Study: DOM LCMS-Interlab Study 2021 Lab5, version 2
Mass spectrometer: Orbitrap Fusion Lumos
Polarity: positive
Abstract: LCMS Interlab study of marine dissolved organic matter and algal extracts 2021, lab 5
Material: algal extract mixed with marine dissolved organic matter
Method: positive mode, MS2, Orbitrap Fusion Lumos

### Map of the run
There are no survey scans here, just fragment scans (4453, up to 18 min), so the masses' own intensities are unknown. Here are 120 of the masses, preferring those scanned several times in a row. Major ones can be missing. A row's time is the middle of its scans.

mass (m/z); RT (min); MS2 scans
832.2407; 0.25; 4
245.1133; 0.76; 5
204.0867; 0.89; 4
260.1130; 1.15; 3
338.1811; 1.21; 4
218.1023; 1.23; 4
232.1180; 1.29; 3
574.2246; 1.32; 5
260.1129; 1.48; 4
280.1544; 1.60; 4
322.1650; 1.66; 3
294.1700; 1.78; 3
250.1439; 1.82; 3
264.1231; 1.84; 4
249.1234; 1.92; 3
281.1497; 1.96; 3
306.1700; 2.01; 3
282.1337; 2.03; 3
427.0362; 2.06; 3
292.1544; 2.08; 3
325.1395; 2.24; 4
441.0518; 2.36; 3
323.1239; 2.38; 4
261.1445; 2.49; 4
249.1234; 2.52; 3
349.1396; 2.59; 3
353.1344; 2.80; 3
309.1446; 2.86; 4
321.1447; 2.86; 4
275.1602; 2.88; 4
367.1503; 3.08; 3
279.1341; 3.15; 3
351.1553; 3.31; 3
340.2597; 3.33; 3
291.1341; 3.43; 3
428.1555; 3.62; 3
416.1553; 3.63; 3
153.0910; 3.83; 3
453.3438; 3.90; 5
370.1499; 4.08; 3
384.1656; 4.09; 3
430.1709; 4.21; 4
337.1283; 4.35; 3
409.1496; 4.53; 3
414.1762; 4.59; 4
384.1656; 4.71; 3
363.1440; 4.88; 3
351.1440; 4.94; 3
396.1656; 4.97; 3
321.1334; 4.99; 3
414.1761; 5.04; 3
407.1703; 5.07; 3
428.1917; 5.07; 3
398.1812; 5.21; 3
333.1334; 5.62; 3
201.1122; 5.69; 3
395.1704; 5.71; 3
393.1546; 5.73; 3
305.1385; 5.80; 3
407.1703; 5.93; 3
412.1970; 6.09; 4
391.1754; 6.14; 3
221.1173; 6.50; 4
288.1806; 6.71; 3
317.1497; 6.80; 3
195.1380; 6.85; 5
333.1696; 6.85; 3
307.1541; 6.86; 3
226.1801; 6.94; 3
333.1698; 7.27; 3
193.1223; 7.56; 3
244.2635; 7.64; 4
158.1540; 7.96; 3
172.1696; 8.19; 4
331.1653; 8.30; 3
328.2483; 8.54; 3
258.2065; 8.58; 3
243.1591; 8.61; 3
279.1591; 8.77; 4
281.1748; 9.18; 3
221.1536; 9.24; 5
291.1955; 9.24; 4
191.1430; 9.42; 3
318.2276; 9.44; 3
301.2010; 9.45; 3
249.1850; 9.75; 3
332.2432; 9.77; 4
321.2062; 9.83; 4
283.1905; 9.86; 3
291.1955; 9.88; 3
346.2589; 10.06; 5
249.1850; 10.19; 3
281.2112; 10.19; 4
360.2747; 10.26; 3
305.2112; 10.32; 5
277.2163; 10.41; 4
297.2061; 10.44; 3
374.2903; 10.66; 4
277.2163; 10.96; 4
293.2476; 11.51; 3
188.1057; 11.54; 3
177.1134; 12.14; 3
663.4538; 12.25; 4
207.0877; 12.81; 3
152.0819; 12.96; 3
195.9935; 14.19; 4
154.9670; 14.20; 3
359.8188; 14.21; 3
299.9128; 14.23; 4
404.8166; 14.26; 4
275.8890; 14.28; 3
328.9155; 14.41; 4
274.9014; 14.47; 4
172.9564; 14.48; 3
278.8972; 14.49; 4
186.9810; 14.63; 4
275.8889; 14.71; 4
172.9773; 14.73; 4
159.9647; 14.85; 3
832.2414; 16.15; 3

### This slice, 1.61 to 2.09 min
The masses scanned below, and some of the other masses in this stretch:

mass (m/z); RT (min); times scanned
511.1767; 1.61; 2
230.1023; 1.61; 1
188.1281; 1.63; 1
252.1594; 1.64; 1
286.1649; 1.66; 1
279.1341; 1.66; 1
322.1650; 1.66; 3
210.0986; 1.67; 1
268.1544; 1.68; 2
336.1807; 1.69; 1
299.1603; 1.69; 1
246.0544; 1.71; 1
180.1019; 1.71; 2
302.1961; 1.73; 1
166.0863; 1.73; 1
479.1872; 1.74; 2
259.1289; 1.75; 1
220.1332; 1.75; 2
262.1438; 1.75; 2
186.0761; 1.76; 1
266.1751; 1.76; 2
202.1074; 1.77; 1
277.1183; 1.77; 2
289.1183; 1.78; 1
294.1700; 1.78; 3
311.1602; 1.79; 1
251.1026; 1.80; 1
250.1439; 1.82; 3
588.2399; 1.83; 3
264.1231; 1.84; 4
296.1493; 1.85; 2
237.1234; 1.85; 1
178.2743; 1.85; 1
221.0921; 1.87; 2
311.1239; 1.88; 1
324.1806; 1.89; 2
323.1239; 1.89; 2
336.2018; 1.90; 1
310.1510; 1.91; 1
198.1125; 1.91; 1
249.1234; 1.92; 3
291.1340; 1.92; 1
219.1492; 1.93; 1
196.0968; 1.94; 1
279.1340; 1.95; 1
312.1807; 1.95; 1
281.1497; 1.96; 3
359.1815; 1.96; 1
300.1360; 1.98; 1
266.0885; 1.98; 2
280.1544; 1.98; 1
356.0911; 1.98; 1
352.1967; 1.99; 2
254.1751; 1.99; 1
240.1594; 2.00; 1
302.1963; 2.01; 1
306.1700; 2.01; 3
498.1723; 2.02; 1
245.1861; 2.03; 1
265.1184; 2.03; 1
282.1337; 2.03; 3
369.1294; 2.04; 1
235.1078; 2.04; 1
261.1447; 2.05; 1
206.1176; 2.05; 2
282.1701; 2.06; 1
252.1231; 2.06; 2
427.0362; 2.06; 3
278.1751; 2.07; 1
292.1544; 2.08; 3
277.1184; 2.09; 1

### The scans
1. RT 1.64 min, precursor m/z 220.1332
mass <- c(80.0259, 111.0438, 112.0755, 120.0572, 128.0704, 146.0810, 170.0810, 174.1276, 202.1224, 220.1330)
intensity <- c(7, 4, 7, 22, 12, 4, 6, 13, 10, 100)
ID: The ion is C13H18NO2+.
Peaks: 80.0259 C5H4O+• | 111.0438 C6H7O2+ | 112.0755 C6H10NO+ | 120.0572 C8H8O+• | 128.0704 C6H10NO2+ (loss of C7H8) | 174.1276 C12H16N+ (loss of CH2O2) | 202.1224 C13H16NO+ (loss of H2O) | 220.1330 precursor

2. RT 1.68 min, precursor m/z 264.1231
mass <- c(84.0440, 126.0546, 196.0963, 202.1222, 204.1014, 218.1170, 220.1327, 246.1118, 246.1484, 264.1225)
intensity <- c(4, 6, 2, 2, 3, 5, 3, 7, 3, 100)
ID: The ion is C14H18NO4+.
Peaks: 84.0440 C4H6NO+ | 126.0546 C6H8NO2+ | 196.0963 C10H14NO3+ (loss of C4H4O) | 202.1222 C13H16NO+ (loss of CH2O3) | 204.1014 C12H14NO2+ (loss of C2H4O2) | 218.1170 C13H16NO2+ (loss of CH2O2) | 220.1327 C13H18NO2+ (loss of CO2) | 246.1118 C14H16NO3+ (loss of H2O) | 264.1225 precursor

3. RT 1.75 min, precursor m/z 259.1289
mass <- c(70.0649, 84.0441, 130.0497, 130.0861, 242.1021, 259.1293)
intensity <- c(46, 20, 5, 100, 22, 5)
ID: C11H19N2O5+; most likely C11H18N2O5 as [M+H]+. No structure assigned.
Peaks: 70.0649 C4H8N+ | 84.0441 C4H6NO+ | 130.0497 C5H8NO3+ | 130.0861 C6H12NO2+ | 242.1021 C11H16NO5+ (loss of NH3) | 259.1293 precursor
Ranked candidates for C11H18N2O5 [M+H]+: 0.14 COC(=O)C1CCCN1C(=O)CCC(N)C(=O)O (in silico) | 0.86 other

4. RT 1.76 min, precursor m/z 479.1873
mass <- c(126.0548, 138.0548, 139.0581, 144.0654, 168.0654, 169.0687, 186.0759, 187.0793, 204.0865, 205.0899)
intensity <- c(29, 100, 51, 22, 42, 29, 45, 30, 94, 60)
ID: Likely (NAG)(NAM)-None, CC(=O)NC1C(OC2C(CO)OC(O)C(NC(C)=O)C2OC(C)C(=O)O)OC(CO)C(O)C1O or a close isomer (C19H32N2O13, [M+H-H2O]+).
Peaks: 126.0548 C6H8NO2+ | 138.0548 C7H8NO2+ | 144.0654 C6H10NO3+ | 168.0654 C8H10NO3+ | 186.0759 C8H12NO4+ | 204.0865 C8H14NO5+
Ranked candidates: 0.13 (NAG)(NAM)-None, CC(=O)NC1C(OC2C(CO)OC(O)C(NC(C)=O)C2OC(C)C(=O)O)OC(CO)C(O)C1O as [M+H-H2O]+ | 0.04 (NAG)(anNAM)-None, CC(=O)NC1C(OC2C3COC(O3)C(NC(C)=O)C2OC(C)C(=O)O)OC(CO)C(O)C1O as [M+H]+ | 0.83 other

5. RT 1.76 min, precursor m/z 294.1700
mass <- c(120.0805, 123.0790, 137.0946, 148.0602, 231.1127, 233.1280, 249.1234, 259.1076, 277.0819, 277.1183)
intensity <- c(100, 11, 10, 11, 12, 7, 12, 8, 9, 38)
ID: The ion is C16H24NO4+. This scan alone may not settle the call.
Peaks: 120.0805 C8H10N+ | 148.0602 C5H10NO4+

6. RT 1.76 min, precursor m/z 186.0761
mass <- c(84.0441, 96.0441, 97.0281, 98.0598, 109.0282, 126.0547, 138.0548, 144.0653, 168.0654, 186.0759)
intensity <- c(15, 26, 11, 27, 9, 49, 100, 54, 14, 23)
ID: The ion is C8H12NO4+.
Peaks: 84.0441 C4H6NO+ | 96.0441 C5H6NO+ (loss of C3H6O3) | 97.0281 C5H5O2+ (loss of C3H7NO2) | 98.0598 C5H8NO+ (loss of C3H4O3) | 109.0282 C6H5O2+ (loss of C2H7NO2) | 126.0547 C6H8NO2+ (loss of C2H4O2) | 138.0548 C7H8NO2+ (loss of CH4O2) | 144.0653 C6H10NO3+ (loss of C2H2O) | 168.0654 C8H10NO3+ (loss of H2O) | 186.0759 precursor

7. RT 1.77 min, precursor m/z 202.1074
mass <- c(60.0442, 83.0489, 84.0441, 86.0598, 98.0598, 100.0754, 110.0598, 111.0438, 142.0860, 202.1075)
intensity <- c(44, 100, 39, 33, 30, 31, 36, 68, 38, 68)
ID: The ion is C9H16NO4+.
Peaks: 60.0442 C2H6NO+ | 83.0489 C5H7O+ | 84.0441 C4H6NO+ | 86.0598 C4H8NO+ | 98.0598 C5H8NO+ | 100.0754 C5H10NO+ | 110.0598 C6H8NO+ (loss of C3H8O3) | 111.0438 C6H7O2+ (loss of C3H9NO2) | 142.0860 C7H12NO2+ (loss of C2H4O2) | 202.1075 precursor

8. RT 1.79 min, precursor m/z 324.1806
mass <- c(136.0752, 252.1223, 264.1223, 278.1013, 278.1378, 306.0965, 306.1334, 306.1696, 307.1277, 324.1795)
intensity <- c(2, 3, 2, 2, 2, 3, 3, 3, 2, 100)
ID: C17H26NO5+; most likely C17H25NO5 as [M+H]+. No structure assigned.
Peaks: 136.0752 C8H10NO+ | 252.1223 C13H18NO4+ (loss of C4H8O) | 264.1223 C14H18NO4+ (loss of C3H8O) | 278.1378 C15H20NO4+ (loss of C2H6O) | 306.1696 C17H24NO4+ (loss of H2O) | 324.1795 precursor
Ranked candidates for C17H25NO5 [M+H]+: 0.14 Alloxydim, C=CCON=C(CCC)C1=C(O)C(C(=O)OC)C(C)(C)CC1=O | 0.86 other

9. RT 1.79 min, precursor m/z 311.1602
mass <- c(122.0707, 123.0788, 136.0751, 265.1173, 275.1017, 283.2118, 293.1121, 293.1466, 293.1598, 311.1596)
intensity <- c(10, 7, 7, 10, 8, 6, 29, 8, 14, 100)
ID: Best ion formula, uncertain: C15H23N2O5+. The call may need more than this one scan.
Peaks: 136.0751 C8H10NO+ | 265.1173 C13H17N2O4+ (loss of C2H6O) | 311.1596 precursor

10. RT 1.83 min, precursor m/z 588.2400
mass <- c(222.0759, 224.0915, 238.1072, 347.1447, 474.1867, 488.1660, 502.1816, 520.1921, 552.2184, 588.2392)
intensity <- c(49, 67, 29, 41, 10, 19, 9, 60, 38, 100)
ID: Losses from the precursor: 2 H2O to 552.2184. Formula candidates: C25H38N3O13+ 0.31. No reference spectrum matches.

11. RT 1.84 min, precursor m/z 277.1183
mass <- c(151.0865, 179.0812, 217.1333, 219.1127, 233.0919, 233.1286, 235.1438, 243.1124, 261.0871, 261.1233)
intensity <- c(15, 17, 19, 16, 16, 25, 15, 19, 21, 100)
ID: Best ion formula, uncertain: C14H17N2O4+.
Peaks: 151.0865 C8H11N2O+ | 179.0812 C9H11N2O2+ (loss of C5H6O2) | 219.1127 C12H15N2O2+ (loss of C2H2O2) | 233.0919 C12H13N2O3+ (loss of C2H4O) | 233.1286 C13H17N2O2+ (loss of CO2) | 261.0871 C13H13N2O4+ (loss of CH4)

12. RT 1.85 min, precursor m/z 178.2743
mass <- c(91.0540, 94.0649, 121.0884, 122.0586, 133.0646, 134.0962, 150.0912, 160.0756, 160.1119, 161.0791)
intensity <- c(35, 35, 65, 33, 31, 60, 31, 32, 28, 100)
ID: No confident formula. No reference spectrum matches.

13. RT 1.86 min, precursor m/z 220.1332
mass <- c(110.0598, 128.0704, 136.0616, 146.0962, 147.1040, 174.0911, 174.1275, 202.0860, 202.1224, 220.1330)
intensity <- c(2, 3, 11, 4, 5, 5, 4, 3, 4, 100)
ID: C13H18NO2+; most likely C13H17NO2 as [M+H]+. No structure assigned.
Peaks: 110.0598 C6H8NO+ | 128.0704 C6H10NO2+ (loss of C7H8) | 146.0962 C10H12N+ (loss of C3H6O2) | 147.1040 C10H13N+• | 174.0911 C11H12NO+ (loss of C2H6O) | 174.1275 C12H16N+ (loss of CH2O2) | 202.1224 C13H16NO+ (loss of H2O) | 220.1330 precursor

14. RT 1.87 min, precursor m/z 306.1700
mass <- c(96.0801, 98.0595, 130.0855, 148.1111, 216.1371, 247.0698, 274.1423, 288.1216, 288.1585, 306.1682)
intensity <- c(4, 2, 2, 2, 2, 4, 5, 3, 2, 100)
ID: The ion is C17H24NO4+.
Peaks: 96.0801 C6H10N+ | 98.0595 C5H8NO+ | 130.0855 C6H12NO2+ | 148.1111 C10H14N+ | 216.1371 C14H18NO+ (loss of C3H6O3) | 288.1585 C17H22NO3+ (loss of H2O) | 306.1682 precursor

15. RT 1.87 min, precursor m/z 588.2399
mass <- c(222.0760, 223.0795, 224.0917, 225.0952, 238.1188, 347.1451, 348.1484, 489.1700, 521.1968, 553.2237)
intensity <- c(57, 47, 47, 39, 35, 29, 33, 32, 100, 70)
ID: No confident formula. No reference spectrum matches.

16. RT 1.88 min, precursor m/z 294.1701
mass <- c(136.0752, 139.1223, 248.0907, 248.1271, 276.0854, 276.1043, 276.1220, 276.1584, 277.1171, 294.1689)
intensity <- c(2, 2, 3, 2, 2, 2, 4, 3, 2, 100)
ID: Best ion formula, uncertain: C16H24NO4+.
Peaks: 136.0752 C8H10NO+ | 248.1271 C14H18NO3+ (loss of C2H6O) | 276.1584 C16H22NO3+ (loss of H2O) | 294.1689 precursor

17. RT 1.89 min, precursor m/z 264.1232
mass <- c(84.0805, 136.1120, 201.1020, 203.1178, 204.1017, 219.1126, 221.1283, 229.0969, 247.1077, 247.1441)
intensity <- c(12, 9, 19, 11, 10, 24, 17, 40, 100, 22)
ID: The ion is C14H18NO4+. This scan alone may not settle the call. Much of the strong signal is not assigned to this ion.

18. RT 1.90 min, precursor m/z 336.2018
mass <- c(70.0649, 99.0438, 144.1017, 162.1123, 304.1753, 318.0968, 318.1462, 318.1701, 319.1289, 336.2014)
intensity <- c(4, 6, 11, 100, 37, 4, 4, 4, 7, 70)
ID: C15H30NO7+; most likely C15H29NO7 as [M+H]+. No structure assigned.
Peaks: 99.0438 C5H7O2+ | 144.1017 C7H14NO2+ | 162.1123 C7H16NO3+ | 304.1753 C14H26NO6+ (loss of CH4O) | 336.2014 precursor

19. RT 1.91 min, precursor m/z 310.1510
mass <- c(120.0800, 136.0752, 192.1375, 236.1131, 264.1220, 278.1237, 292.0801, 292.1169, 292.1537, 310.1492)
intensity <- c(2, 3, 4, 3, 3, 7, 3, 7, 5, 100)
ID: Reads as metal adduct ion.

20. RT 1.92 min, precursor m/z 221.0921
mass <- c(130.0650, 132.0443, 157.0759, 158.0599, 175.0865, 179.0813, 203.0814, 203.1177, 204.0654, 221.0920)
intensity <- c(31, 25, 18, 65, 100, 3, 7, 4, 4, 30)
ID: [M+H]+ of C11H12N2O3; best candidate, uncertain: Oxindolylalanine, NC(CC1C(=O)Nc2ccccc21)C(=O)O. Likely class: Indoles and derivatives.
Peaks: 130.0650 C9H8N+ (loss of C2H5NO3) | 132.0443 C8H6NO+ (loss of C3H7NO2) | 157.0759 C10H9N2+ (loss of CH2O2 + H2O) | 158.0599 C10H8NO+ (loss of CH5NO2) | 175.0865 C10H11N2O+ (loss of CH2O2) | 203.0814 C11H11N2O2+ (loss of H2O) | 204.0654 C11H10NO3+ (loss of NH3) | 221.0920 precursor
Ranked candidates for C11H12N2O3 [M+H]+: 0.64 Oxindolylalanine, NC(CC1C(=O)Nc2ccccc21)C(=O)O | 0.04 O=C(O)C1CC2c3ccccc3NOC2N1 | 0.04 2-(3-amino-2-oxo-3,4-dihydro-1H-quinolin-4-yl)acetic acid, NC1C(=O)Nc2ccccc2C1CC(=O)O | 0.03 O=C(O)C1CC2(O)c3ccccc3NC2N1 | 0.25 other

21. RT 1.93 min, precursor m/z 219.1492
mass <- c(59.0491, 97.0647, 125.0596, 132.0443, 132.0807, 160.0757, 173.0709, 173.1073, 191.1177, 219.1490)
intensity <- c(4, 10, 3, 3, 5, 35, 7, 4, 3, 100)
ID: C13H19N2O+; most likely C13H18N2O as [M+H]+. No structure assigned.
Peaks: 59.0491 C3H7O+ | 97.0647 C6H9O+ | 132.0443 C8H6NO+ (loss of C5H13N) | 132.0807 C9H10N+ (loss of C4H9NO) | 160.0757 C10H10NO+ (loss of C3H9N) | 173.1073 C11H13N2+ (loss of C2H6O) | 191.1177 C11H15N2O+ (loss of C2H4) | 219.1490 precursor

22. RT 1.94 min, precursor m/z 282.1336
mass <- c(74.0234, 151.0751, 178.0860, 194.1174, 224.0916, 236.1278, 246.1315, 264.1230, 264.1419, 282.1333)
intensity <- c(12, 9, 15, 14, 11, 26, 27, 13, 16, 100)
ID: C14H20NO5+; most likely C14H19NO5 as [M+H]+. No structure assigned.
Peaks: 74.0234 C2H4NO2+ | 151.0751 C9H11O2+ | 178.0860 C10H12NO2+ | 194.1174 C11H16NO2+ (loss of C3H4O3) | 224.0916 C11H14NO4+ (loss of C3H6O) | 236.1278 C13H18NO3+ (loss of CH2O2) | 264.1230 C14H18NO4+ (loss of H2O) | 282.1333 precursor

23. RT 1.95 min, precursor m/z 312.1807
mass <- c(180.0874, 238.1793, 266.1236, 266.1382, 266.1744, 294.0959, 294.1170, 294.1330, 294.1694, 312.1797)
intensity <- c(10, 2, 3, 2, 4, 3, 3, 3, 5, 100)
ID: Best ion formula, uncertain: C16H26NO5+.

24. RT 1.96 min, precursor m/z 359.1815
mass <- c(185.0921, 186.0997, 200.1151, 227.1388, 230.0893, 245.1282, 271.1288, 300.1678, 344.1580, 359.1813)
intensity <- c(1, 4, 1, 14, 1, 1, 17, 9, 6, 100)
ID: C16H27N2O7+; most likely C16H26N2O7 as [M+H]+. No structure assigned.
Peaks: 185.0921 C8H13N2O3+ | 227.1388 C11H19N2O3+ | 245.1282 C14H17N2O2+ | 271.1288 C12H19N2O5+ (loss of C4H8O2) | 300.1678 C14H24N2O5+• | 344.1580 C15H24N2O7+• | 359.1813 precursor

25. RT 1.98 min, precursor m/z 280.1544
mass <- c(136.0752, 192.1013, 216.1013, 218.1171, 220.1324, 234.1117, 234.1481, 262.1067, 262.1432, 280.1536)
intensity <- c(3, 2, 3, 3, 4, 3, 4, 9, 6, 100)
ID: Best ion formula, uncertain: C15H22NO4+.
Peaks: 136.0752 C8H10NO+ | 192.1013 C11H14NO2+ (loss of C4H8O2) | 216.1013 C13H14NO2+ | 218.1171 C13H16NO2+ (loss of C2H6O2) | 220.1324 C13H18NO2+ (loss of C2H4O2) | 234.1117 C13H16NO3+ (loss of C2H6O) | 234.1481 C14H20NO2+ (loss of CH2O2) | 262.1432 C15H20NO3+ (loss of H2O) | 280.1536 precursor

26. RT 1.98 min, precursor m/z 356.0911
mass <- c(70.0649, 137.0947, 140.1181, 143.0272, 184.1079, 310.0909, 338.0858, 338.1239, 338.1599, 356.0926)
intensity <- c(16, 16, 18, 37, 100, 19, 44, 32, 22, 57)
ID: Small ions: 140.1181 C7H14N3+, 70.0649 C4H8N+. No confident formula. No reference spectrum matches.

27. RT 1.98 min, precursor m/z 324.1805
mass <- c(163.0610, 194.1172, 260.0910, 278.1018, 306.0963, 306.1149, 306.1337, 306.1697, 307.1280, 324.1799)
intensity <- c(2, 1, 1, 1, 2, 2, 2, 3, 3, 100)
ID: Best ion formula, uncertain: C17H26NO5+.

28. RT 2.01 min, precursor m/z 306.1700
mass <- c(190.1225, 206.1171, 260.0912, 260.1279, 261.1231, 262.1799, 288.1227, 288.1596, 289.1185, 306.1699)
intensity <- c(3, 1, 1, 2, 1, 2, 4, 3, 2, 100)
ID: Best ion formula, uncertain: C17H24NO4+.
Peaks: 190.1225 C12H16NO+ | 206.1171 C12H16NO2+ | 260.1279 C15H18NO3+ (loss of C2H6O) | 262.1799 C16H24NO2+ (loss of CO2) | 288.1596 C17H22NO3+ (loss of H2O) | 306.1699 precursor

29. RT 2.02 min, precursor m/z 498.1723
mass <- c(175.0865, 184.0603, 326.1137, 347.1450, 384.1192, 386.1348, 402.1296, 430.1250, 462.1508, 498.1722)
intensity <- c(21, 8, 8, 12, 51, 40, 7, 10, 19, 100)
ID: Reads as calcium adduct ion (CaC17H34N2O12+).

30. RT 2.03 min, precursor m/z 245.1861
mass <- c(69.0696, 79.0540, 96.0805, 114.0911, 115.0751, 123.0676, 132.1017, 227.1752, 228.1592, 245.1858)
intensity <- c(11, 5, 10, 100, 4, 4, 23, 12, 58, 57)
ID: [M+H]+ of C12H24N2O3, probably N-(6-aminohexanoyl)-6-aminohexanoic acid, NCCCCCC(=O)NCCCCCC(=O)O. Likely class: Fatty Acyls.
Peaks: 69.0696 C5H9+ | 79.0540 C6H7+ | 96.0805 C6H10N+ | 114.0911 C6H12NO+ | 132.1017 C6H14NO2+ | 227.1752 C12H23N2O2+ (loss of H2O) | 228.1592 C12H22NO3+ (loss of NH3) | 245.1858 precursor
Ranked candidates for C12H24N2O3 [M+H]+: 0.74 N-(6-aminohexanoyl)-6-aminohexanoic acid, NCCCCCC(=O)NCCCCCC(=O)O | 0.26 other

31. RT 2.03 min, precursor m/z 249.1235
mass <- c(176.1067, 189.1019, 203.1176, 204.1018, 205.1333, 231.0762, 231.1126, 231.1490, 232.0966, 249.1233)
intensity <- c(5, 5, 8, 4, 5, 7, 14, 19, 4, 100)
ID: The ion is C13H17N2O3+.
Peaks: 176.1067 C11H14NO+ (loss of C2H3NO2) | 189.1019 C11H13N2O+ (loss of C2H4O2) | 203.1176 C12H15N2O+ (loss of CH2O2) | 204.1018 C12H14NO2+ (loss of CH3NO) | 205.1333 C12H17N2O+ (loss of CO2) | 231.1126 C13H15N2O2+ (loss of H2O) | 232.0966 C13H14NO3+ (loss of NH3) | 249.1233 precursor

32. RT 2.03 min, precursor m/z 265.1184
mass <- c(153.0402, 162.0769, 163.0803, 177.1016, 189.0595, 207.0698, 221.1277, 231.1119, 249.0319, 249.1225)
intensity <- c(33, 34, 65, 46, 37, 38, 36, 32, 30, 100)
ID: Best ion formula, uncertain: C13H17N2O4+. This scan alone may not settle the call.

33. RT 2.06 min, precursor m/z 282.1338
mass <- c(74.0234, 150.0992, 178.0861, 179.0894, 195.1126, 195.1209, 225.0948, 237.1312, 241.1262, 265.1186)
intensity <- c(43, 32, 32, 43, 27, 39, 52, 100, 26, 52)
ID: The ion is C14H20NO5+. This scan alone may not settle the call. Much of the strong signal is not assigned to this ion.

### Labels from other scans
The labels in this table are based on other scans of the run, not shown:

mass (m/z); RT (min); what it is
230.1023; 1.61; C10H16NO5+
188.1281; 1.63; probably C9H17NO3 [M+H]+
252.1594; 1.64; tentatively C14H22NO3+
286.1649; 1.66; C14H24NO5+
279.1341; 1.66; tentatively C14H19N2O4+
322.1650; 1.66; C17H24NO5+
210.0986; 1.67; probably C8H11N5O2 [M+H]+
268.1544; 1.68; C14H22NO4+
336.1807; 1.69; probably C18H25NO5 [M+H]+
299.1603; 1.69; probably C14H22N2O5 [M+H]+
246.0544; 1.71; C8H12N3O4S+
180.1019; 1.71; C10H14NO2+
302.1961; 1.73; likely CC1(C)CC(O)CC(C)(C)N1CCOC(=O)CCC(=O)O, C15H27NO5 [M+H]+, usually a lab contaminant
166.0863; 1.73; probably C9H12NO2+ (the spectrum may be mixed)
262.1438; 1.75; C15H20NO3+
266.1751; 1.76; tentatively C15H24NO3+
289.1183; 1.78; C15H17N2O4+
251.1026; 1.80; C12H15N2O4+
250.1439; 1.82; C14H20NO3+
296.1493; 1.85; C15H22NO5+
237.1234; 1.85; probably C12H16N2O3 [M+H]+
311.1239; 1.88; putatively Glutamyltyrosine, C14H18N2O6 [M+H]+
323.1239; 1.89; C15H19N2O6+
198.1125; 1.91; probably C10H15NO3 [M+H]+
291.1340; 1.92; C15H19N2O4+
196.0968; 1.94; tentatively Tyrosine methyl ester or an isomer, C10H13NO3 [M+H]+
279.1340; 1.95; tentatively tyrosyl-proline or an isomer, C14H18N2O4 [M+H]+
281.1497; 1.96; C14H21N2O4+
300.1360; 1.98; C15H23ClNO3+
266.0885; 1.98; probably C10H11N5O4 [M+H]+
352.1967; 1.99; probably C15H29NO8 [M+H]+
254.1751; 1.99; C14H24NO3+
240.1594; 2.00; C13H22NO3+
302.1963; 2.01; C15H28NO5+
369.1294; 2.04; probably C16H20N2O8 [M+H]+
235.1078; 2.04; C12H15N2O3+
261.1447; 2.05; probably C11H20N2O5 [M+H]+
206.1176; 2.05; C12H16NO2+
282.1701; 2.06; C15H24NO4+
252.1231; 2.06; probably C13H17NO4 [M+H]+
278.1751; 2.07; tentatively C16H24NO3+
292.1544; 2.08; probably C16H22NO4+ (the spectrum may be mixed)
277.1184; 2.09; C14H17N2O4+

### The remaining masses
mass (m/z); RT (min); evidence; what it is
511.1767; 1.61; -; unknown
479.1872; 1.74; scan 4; likely (NAG)(NAM)-None or an isomer, C19H32N2O13 [M+H-H2O]+
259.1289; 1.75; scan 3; probably C11H18N2O5 [M+H]+
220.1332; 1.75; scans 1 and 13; probably C13H17NO2 [M+H]+
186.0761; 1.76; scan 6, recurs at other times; C8H12NO4+ (perhaps background, or a peak's tail)
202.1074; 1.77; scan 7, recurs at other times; C9H16NO4+ (perhaps background, or a peak's tail)
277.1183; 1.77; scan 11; tentatively C14H17N2O4+
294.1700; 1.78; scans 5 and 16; probably C16H24NO4+
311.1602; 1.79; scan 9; tentatively C15H23N2O5+
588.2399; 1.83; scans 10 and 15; unknown
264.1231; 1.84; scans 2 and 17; C14H18NO4+
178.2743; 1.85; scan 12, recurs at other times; unknown (perhaps background, or a peak's tail)
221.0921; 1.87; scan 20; tentatively Oxindolylalanine, C11H12N2O3 [M+H]+
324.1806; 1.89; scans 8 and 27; probably C17H25NO5 [M+H]+
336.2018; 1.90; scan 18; probably C15H29NO7 [M+H]+
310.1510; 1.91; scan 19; probably a metal adduct ion
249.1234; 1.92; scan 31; C13H17N2O3+
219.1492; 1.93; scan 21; probably C13H18N2O [M+H]+
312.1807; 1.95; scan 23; tentatively C16H26NO5+
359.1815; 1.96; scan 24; probably C16H26N2O7 [M+H]+
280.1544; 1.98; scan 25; tentatively C15H22NO4+
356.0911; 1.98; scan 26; unknown
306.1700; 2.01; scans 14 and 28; C17H24NO4+
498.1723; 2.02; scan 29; probably a calcium adduct ion
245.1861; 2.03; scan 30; likely N-(6-aminohexanoyl)-6-aminohexanoic acid, C12H24N2O3 [M+H]+, usually a lab contaminant
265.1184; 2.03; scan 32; tentatively C13H17N2O4+
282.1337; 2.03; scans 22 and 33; probably C14H19NO5 [M+H]+
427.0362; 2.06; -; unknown